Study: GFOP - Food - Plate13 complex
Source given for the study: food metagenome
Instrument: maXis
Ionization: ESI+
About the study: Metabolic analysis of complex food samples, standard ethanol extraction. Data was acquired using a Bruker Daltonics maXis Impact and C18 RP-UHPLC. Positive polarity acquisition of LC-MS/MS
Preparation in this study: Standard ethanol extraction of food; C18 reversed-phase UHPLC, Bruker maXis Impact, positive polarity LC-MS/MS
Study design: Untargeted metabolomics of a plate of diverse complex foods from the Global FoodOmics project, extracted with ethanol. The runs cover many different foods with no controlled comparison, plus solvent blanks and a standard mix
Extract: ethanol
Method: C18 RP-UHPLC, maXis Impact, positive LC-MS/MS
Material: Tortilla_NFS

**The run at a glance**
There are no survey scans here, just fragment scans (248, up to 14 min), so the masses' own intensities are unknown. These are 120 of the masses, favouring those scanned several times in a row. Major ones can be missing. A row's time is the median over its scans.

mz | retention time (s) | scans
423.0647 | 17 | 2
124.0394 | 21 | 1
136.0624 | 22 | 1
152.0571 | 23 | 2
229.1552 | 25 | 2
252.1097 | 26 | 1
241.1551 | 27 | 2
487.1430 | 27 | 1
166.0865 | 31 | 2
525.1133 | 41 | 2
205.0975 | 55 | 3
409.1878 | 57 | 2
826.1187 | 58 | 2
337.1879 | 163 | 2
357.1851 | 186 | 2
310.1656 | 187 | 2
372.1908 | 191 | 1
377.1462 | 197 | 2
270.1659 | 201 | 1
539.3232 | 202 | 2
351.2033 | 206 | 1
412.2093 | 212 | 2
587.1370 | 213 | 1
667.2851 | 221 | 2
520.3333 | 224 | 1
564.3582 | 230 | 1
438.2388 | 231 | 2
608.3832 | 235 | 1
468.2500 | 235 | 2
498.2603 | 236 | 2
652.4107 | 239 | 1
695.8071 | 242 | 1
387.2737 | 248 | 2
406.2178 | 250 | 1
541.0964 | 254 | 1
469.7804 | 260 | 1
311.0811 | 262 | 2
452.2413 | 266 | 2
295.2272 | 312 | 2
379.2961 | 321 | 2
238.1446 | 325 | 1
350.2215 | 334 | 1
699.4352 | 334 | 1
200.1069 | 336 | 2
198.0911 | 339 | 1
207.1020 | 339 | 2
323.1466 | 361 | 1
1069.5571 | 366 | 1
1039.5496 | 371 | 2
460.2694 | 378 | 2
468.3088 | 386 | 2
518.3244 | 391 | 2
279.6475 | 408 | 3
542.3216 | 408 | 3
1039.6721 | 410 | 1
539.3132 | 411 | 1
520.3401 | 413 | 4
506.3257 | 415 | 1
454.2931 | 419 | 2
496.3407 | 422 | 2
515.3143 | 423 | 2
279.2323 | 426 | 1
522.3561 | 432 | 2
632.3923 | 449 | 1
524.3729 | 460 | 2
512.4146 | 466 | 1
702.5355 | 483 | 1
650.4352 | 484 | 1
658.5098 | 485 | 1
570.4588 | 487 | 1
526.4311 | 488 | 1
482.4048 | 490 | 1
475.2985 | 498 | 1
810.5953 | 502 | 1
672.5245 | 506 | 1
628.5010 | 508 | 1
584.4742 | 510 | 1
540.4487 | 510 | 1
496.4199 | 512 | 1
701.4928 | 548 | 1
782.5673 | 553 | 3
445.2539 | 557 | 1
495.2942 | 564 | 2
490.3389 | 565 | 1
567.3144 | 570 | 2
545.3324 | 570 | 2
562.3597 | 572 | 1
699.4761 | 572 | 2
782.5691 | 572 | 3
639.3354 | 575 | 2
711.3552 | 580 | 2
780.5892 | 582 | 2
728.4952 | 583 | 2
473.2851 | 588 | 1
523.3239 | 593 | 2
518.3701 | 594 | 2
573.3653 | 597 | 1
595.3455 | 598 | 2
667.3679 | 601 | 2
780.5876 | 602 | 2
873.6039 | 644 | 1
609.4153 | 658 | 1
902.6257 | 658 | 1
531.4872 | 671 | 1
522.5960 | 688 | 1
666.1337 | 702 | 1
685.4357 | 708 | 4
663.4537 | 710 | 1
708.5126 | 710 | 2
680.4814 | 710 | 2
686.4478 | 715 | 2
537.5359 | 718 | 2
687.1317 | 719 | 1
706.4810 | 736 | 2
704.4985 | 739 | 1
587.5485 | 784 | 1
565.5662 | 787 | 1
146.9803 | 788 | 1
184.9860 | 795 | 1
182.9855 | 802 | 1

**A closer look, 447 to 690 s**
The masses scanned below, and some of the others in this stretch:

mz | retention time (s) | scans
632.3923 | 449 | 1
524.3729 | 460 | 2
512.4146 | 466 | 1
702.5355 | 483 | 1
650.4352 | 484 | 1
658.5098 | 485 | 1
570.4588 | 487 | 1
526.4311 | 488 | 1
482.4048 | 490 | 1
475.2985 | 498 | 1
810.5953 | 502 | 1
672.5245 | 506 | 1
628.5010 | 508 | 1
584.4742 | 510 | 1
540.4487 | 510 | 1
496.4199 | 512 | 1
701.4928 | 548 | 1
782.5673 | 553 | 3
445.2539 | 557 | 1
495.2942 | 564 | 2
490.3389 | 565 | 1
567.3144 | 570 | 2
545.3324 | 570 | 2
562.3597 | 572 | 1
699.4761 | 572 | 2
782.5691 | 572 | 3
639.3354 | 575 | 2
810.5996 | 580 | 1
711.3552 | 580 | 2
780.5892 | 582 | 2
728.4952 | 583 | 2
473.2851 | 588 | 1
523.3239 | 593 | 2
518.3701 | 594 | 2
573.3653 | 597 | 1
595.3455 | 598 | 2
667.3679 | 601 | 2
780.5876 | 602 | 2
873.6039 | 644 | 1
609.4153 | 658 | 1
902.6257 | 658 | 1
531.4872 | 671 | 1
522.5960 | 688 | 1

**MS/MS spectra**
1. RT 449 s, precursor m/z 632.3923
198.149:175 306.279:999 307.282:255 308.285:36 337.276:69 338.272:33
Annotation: Best ion formula, uncertain: C32H59NO9P+.
Fragment ions:
m/z 306.279 C20H36NO+
m/z 198.149 C11H20NO2+
Structure candidates for C32H58NO9P [M+H]+, most likely first:
CCCCCC=CCC=CCCCCCCCC(=O)NCCOP(=O)(O)OCC(COC(=O)CC)OC(=O)CCCCC, p=0.11
CCCCCC=CCC=CCCCCCCCC(=O)NCCOP(=O)(O)OCC(COC(=O)CCCCC)OC(=O)CC, p=0.07
something else, p=0.82

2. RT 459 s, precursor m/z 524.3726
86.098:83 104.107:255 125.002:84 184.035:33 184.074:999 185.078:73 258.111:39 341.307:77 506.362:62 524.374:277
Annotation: [M+H]+ of LPC 18:0, C26H54NO7P (rule-based lipid annotation). The spectrum gives chain length, not branching or attachment site.
Fragment ions:
m/z 524.374 C26H55NO7P+ precursor
m/z 506.362 C26H53NO6P+ loss of H2O
m/z 184.074 C5H15NO4P+
m/z 104.107 C5H14NO+

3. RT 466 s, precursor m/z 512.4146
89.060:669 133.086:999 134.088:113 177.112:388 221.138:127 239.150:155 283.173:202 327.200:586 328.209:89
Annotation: C26H58NO8+; most likely C26H54O8 as [M+NH4]+. No structure assigned. Likely class: Organooxygen compounds.
Fragment ions:
m/z 239.150 C10H23O6+
m/z 221.138 C10H21O5+
m/z 177.112 C8H17O4+
m/z 133.086 C6H13O3+
m/z 89.060 C4H9O2+
Structure candidates for C26H54O8 [M+NH4]+, most likely first:
Dodecylheptaglycol, CCCCCCCCCCCCOCCOCCOCCOCCOCCOCCOCCO, p=0.38
CCCCCCCCCCC(C)OCCOCCOCCOCCOCCOCCOCCO (in silico), p=0.04
CCCCCCCC(CCCC)OCCOCCOCCOCCOCCOCCOCCO, p=0.04
something else, p=0.54

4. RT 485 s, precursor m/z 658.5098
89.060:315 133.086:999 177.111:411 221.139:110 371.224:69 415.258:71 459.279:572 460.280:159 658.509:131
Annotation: C33H72NO11+; most likely C33H68O11 as [M+NH4]+. No structure assigned. Likely class: Organooxygen compounds.
Fragment ions:
m/z 658.509 C33H72NO11+ precursor
m/z 459.279 C20H43O11+
m/z 221.139 C10H21O5+
m/z 133.086 C6H13O3+
m/z 89.060 C4H9O2+
Structure candidates for C33H68O11 [M+NH4]+, most likely first:
CCCCCCCCCCCC(C)OCCOCCOCCOCCOCCOCCOCCOCCOCCOCCO, p=0.13
C13-Alcohol-10-ethoxylate, CCCCCCCCCCCCCOCCOCCOCCOCCOCCOCCOCCOCCOCCOCCO, p=0.11
something else, p=0.76

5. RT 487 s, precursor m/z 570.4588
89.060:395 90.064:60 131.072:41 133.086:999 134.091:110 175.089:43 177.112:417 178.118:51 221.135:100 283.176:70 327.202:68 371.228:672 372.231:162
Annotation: C29H64NO9+; most likely C29H60O9 as [M+NH4]+. No structure assigned. Likely class: Organooxygen compounds.
Fragment ions:
m/z 371.228 C16H35O9+
m/z 327.202 C14H31O8+
m/z 283.176 C12H27O7+
m/z 177.112 C8H17O4+
m/z 133.086 C6H13O3+
m/z 89.060 C4H9O2+
Structure candidates for C29H60O9 [M+NH4]+, most likely first:
CCCCCCCCCCCC(C)OCCOCCOCCOCCOCCOCCOCCOCCO, p=0.26
CCCCCCCCCCCCCOCCOCCOCCOCCOCCOCCOCCOCCO, p=0.14
CCCCCCCCCCC(CC)OCCOCCOCCOCCOCCOCCOCCOCCO (in silico), p=0.04
CCCCCCC(CCCCCC)OCCOCCOCCOCCOCCOCCOCCOCCO (in silico), p=0.03
something else, p=0.53

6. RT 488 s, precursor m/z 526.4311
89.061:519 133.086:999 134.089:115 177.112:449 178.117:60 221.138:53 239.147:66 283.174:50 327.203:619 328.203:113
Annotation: C27H60NO8+; most likely C27H56O8 as [M+NH4]+. No structure assigned. Likely class: Organooxygen compounds.
Fragment ions:
m/z 327.203 C14H31O8+
Structure candidates for C27H56O8 [M+NH4]+, most likely first:
CCCCCCCCCCCCCOCCOCCOCCOCCOCCOCCOCCO, p=0.19
CCCCCCCCCCCC(C)OCCOCCOCCOCCOCCOCCOCCO (in silico), p=0.10
something else, p=0.71

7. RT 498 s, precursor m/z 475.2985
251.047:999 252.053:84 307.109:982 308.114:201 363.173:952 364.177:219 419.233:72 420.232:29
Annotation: C28H44O4P+; most likely C28H43O4P as [M+H]+. No structure assigned. Likely class: Organic phosphoric acids and derivatives.
Fragment ions:
m/z 363.173 C20H28O4P+
m/z 307.109 C16H20O4P+
m/z 251.047 C12H12O4P+

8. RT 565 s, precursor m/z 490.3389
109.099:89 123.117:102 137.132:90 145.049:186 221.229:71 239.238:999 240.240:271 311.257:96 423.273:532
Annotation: Low-mass fragments fit 123.117 C9H15+. Candidate ion formulas, none certain: C25H48NO8+, score 0.40.

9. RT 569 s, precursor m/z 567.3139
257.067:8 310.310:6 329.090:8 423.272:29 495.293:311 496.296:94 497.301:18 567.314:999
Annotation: Best ion formula, uncertain: C28H48NaO10+. This ion alone may not settle the call.
Fragment ions:
m/z 567.314 C28H48NaO10+ precursor
m/z 495.293 C25H44NaO8+ loss of C3H4O2
m/z 423.272 C22H40NaO6+

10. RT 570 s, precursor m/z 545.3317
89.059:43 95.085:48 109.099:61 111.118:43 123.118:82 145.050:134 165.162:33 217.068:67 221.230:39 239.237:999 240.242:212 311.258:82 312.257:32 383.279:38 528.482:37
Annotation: Best ion formula, uncertain: C28H49O10+.
Fragment ions:
m/z 311.258 C19H35O3+
m/z 239.237 C16H31O+
m/z 145.050 C6H9O4+
m/z 123.118 C9H15+
m/z 111.118 C8H15+
m/z 95.085 C7H11+
Structure candidates for C28H48O10 [M+H]+, most likely first:
CCCCCCCCCCCCCCCC(=O)OC(C)C(=O)OC(C)C(=O)OC(C)C(=O)OC(C)C(=O)O (in silico), p=0.13
something else, p=0.87

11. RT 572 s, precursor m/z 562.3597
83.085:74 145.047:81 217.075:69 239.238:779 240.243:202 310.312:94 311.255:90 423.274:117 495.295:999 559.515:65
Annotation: Best ion formula, uncertain: C28H52NO10+. This ion alone may not settle the call.
Fragment ions:
m/z 495.295 C27H43O8+
m/z 310.312 C20H40NO+
m/z 239.238 C16H31O+
m/z 83.085 C6H11+

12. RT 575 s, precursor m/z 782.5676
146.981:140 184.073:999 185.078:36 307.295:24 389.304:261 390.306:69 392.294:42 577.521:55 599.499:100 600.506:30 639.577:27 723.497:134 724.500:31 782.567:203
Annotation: The ion is C42H82NNaO8P+. Likely class: Glycerophospholipids.
Fragment ions:
m/z 782.567 C42H82NNaO8P+ precursor
m/z 723.497 C39H73NaO8P+ loss of C3H9N
m/z 577.521 C37H69O4+
m/z 146.981 C2H5NaO4P+

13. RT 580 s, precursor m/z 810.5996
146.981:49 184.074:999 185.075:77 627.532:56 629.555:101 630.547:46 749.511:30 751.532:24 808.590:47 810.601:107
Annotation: C46H85NO8P+; most likely C46H84NO8P as [M+H]+. No structure assigned. Likely class: Glycerophospholipids.
Fragment ions:
m/z 810.601 C46H85NO8P+ precursor
m/z 630.547 C40H72NO4+
m/z 629.555 C44H71NO+•
m/z 184.074 C5H15NO4P+

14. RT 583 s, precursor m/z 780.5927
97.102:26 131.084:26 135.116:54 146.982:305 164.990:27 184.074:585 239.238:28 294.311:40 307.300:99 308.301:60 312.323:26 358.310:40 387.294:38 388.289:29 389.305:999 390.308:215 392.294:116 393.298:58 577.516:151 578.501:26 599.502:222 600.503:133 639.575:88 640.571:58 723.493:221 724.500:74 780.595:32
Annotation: The ion is C45H83NO7P+. Likely class: Glycerophospholipids.
Fragment ions:
m/z 780.595 C45H83NO7P+ precursor
m/z 389.305 C25H41O3+
m/z 358.310 C24H40NO+
m/z 307.300 C21H39O+
m/z 184.074 C5H15NO4P+

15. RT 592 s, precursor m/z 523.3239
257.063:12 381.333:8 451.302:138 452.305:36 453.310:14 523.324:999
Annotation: C27H48NaO8+; most likely C27H48O8 as [M+Na]+. No structure assigned.
Fragment ions:
m/z 523.324 C27H48NaO8+ precursor
m/z 451.302 C24H44NaO6+ loss of C3H4O2
m/z 257.063 C9H14NaO7+

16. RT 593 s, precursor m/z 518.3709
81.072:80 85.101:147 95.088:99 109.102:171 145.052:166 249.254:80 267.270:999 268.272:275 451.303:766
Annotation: Elutes with scan 15, and the two masses fit one molecule, C27H48O8, as [M+Na]+ there and [M+NH4]+ here. So this ion is probably C27H52NO8+.
Fragment ions:
m/z 267.270 C18H35O+
m/z 109.102 C8H13+
m/z 85.101 C6H13+

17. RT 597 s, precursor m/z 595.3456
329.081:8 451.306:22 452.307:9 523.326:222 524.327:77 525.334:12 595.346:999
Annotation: C30H52NaO10+; most likely C30H52O10 as [M+Na]+. No structure assigned. Likely class: Carboxylic acids and derivatives.
Structure candidates for C30H52O10 [M+Na]+, most likely first:
CC(C)CCCCCCCCCCCCCCC(=O)OC(C)C(=O)OC(C)C(=O)OC(C)C(=O)OC(C)C(=O)O, p=0.23
CCCCCCCCCCCCCCCCCC(=O)OC(C)C(=O)OC(C)C(=O)OC(C)C(=O)OC(C)C(=O)O, p=0.15
something else, p=0.62

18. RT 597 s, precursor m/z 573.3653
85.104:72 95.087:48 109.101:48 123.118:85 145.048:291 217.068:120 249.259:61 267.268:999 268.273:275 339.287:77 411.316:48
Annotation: Comes out with scan 17, and the two masses fit one molecule, C30H52O10, as [M+Na]+ there and [M+H]+ here. That would make the ion C30H53O10+.
Fragment ions:
m/z 267.268 C18H35O+
m/z 123.118 C9H15+
m/z 109.101 C8H13+
m/z 95.087 C7H11+

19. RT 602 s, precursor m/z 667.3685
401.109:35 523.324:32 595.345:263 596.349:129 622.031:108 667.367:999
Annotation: Best ion formula, uncertain: C33H56NaO12+.
Fragment ions:
m/z 667.367 C33H56NaO12+ precursor
m/z 595.345 C30H52NaO10+ loss of C3H4O2
m/z 523.324 C27H48NaO8+
m/z 401.109 C17H21O11+
Structure candidates for C33H56O12 [M+Na]+, most likely first:
CCCCCCCCCCCCCCCCCC(=O)OC(C)C(=O)OC(C)C(=O)OC(C)C(=O)OC(C)C(=O)OC(C)C(=O)O, p=0.11
something else, p=0.89

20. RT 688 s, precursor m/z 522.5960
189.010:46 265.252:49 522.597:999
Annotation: Best ion formula, uncertain: C36H76N+. A better scan would help confirm this.

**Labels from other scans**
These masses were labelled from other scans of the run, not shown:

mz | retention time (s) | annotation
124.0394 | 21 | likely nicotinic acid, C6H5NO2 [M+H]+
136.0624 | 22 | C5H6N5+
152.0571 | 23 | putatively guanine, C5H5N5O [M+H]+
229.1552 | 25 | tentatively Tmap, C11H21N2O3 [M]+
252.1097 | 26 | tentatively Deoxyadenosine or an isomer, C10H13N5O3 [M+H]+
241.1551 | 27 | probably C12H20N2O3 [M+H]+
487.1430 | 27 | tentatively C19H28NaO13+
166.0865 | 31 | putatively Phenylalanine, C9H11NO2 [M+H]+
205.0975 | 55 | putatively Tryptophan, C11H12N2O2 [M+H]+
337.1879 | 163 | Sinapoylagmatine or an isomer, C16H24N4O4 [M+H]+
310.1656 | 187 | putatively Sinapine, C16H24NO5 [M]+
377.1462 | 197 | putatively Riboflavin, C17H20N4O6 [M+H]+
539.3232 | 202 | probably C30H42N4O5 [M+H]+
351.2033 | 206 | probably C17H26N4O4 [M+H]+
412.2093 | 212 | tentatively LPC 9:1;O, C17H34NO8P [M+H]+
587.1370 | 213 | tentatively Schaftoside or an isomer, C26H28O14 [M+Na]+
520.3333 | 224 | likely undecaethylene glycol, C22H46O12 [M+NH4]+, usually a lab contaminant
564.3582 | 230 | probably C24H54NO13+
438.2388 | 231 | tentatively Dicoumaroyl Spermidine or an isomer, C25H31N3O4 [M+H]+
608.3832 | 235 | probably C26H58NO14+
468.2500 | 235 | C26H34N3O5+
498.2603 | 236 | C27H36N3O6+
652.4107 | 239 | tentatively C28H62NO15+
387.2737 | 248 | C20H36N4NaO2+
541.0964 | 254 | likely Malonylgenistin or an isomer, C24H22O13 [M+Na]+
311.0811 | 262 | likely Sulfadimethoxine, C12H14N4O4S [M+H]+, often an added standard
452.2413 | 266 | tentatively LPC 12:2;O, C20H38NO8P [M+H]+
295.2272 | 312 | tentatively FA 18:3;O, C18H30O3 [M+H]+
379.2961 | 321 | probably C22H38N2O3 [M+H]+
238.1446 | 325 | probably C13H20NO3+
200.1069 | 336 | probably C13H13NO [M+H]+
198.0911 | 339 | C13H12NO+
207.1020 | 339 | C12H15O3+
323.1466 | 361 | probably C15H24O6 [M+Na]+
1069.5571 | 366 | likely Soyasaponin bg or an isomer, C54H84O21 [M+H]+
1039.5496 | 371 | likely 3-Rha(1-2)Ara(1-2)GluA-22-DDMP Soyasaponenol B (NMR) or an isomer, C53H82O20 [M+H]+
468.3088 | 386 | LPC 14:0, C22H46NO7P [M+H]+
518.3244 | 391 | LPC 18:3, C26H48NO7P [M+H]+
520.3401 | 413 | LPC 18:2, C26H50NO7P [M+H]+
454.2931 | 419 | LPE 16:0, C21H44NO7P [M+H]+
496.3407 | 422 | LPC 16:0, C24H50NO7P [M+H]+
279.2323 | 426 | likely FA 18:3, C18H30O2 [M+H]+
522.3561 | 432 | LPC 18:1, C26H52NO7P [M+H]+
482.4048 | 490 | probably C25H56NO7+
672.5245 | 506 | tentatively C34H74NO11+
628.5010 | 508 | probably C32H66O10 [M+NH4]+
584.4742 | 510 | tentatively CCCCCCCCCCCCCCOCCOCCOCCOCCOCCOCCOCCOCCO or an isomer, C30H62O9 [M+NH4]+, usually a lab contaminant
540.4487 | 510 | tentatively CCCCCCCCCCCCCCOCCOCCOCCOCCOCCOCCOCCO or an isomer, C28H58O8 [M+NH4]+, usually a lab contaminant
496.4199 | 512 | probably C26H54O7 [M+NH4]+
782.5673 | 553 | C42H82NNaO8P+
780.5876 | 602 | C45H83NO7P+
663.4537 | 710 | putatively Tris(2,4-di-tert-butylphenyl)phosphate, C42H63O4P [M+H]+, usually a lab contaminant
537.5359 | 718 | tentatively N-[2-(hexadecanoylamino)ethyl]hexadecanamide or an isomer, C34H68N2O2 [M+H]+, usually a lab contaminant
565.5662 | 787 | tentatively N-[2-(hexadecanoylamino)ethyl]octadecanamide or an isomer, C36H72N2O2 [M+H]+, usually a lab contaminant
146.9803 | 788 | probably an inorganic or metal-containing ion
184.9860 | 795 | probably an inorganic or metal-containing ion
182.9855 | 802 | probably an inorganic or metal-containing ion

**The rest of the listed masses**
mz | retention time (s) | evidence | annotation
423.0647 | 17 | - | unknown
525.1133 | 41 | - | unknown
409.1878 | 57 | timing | probably [2M+H]+ of the molecule that gives 205.0975 (putatively Tryptophan)
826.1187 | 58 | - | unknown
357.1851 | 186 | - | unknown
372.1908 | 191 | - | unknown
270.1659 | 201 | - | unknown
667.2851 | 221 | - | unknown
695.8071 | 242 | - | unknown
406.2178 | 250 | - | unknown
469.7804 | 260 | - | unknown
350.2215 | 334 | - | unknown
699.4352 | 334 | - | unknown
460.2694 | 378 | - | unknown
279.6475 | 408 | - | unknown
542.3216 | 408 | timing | probably [M+Na]+ of the molecule that gives 520.3401 (LPC 18:2)
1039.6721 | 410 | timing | probably [2M+H]+ of the molecule that gives 520.3401 (LPC 18:2)
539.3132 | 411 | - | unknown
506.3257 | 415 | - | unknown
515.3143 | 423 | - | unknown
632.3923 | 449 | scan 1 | tentatively C32H59NO9P+
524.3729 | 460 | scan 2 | LPC 18:0, C26H54NO7P [M+H]+
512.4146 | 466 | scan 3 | probably C26H54O8 [M+NH4]+
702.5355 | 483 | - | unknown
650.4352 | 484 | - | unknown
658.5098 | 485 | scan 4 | probably C33H68O11 [M+NH4]+
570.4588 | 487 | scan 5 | probably C29H60O9 [M+NH4]+
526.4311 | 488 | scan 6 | probably C27H56O8 [M+NH4]+
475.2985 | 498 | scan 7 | probably C28H43O4P [M+H]+
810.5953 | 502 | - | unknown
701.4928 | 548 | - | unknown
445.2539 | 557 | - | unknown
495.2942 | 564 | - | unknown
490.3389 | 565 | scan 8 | unknown
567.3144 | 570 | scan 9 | tentatively C28H48NaO10+
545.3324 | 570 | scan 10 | tentatively C28H49O10+
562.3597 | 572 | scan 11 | tentatively C28H52NO10+
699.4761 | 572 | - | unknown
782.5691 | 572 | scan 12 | C42H82NNaO8P+
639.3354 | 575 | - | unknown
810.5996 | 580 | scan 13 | probably C46H84NO8P [M+H]+
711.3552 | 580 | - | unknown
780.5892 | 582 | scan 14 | C45H83NO7P+
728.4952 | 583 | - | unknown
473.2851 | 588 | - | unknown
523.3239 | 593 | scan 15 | probably C27H48O8 [M+Na]+
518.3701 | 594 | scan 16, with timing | probably [M+NH4]+ of the molecule that gives 523.3239 (C27H48O8)
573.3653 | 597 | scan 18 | probably C30H52O10 [M+H]+
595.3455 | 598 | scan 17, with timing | probably [M+Na]+ of the molecule that gives 573.3653 (C30H52O10)
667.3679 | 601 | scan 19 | tentatively C33H56NaO12+
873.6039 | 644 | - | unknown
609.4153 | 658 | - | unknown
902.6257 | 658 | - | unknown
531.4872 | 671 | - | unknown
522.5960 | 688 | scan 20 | tentatively C36H76N+
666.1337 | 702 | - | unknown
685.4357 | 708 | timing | probably [M+Na]+ of the molecule that gives 663.4537 (putatively Tris(2,4-di-tert-butylphenyl)phosphate), usually a lab contaminant
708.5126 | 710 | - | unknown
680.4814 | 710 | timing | probably [M+NH4]+ of the molecule that gives 663.4537 (putatively Tris(2,4-di-tert-butylphenyl)phosphate), usually a lab contaminant
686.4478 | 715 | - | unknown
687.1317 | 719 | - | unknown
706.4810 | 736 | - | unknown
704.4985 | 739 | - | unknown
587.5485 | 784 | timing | probably [M+Na]+ of the molecule that gives 565.5662 (tentatively N-[2-(hexadecanoylamino)ethyl]octadecanamide or an isomer), usually a lab contaminant

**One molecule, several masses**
- At 55 s, 2 masses probably come from one molecule, putatively Tryptophan (C11H12N2O2): 205.0975 [M+H]+ and 409.1878 [2M+H]+.
- At 413 s, 3 masses probably come from one molecule, LPC 18:2 (C26H50NO7P): 520.3401 [M+H]+, 542.3216 [M+Na]+ and 1039.6721 [2M+H]+.
- At 593 s, 2 masses probably come from one molecule, C27H48O8: 523.3239 [M+Na]+ and 518.3701 [M+NH4]+.
- At 597 s, 2 masses probably come from one molecule, C30H52O10: 573.3653 [M+H]+ and 595.3455 [M+Na]+.
- At 710 s, 3 masses probably come from one molecule, putatively Tris(2,4-di-tert-butylphenyl)phosphate (C42H63O4P), usually a lab contaminant: 663.4537 [M+H]+, 685.4357 [M+Na]+ and 680.4814 [M+NH4]+.
- At 787 s, 2 masses probably come from one molecule, tentatively N-[2-(hexadecanoylamino)ethyl]octadecanamide or an isomer (C36H72N2O2), usually a lab contaminant: 565.5662 [M+H]+ and 587.5485 [M+Na]+.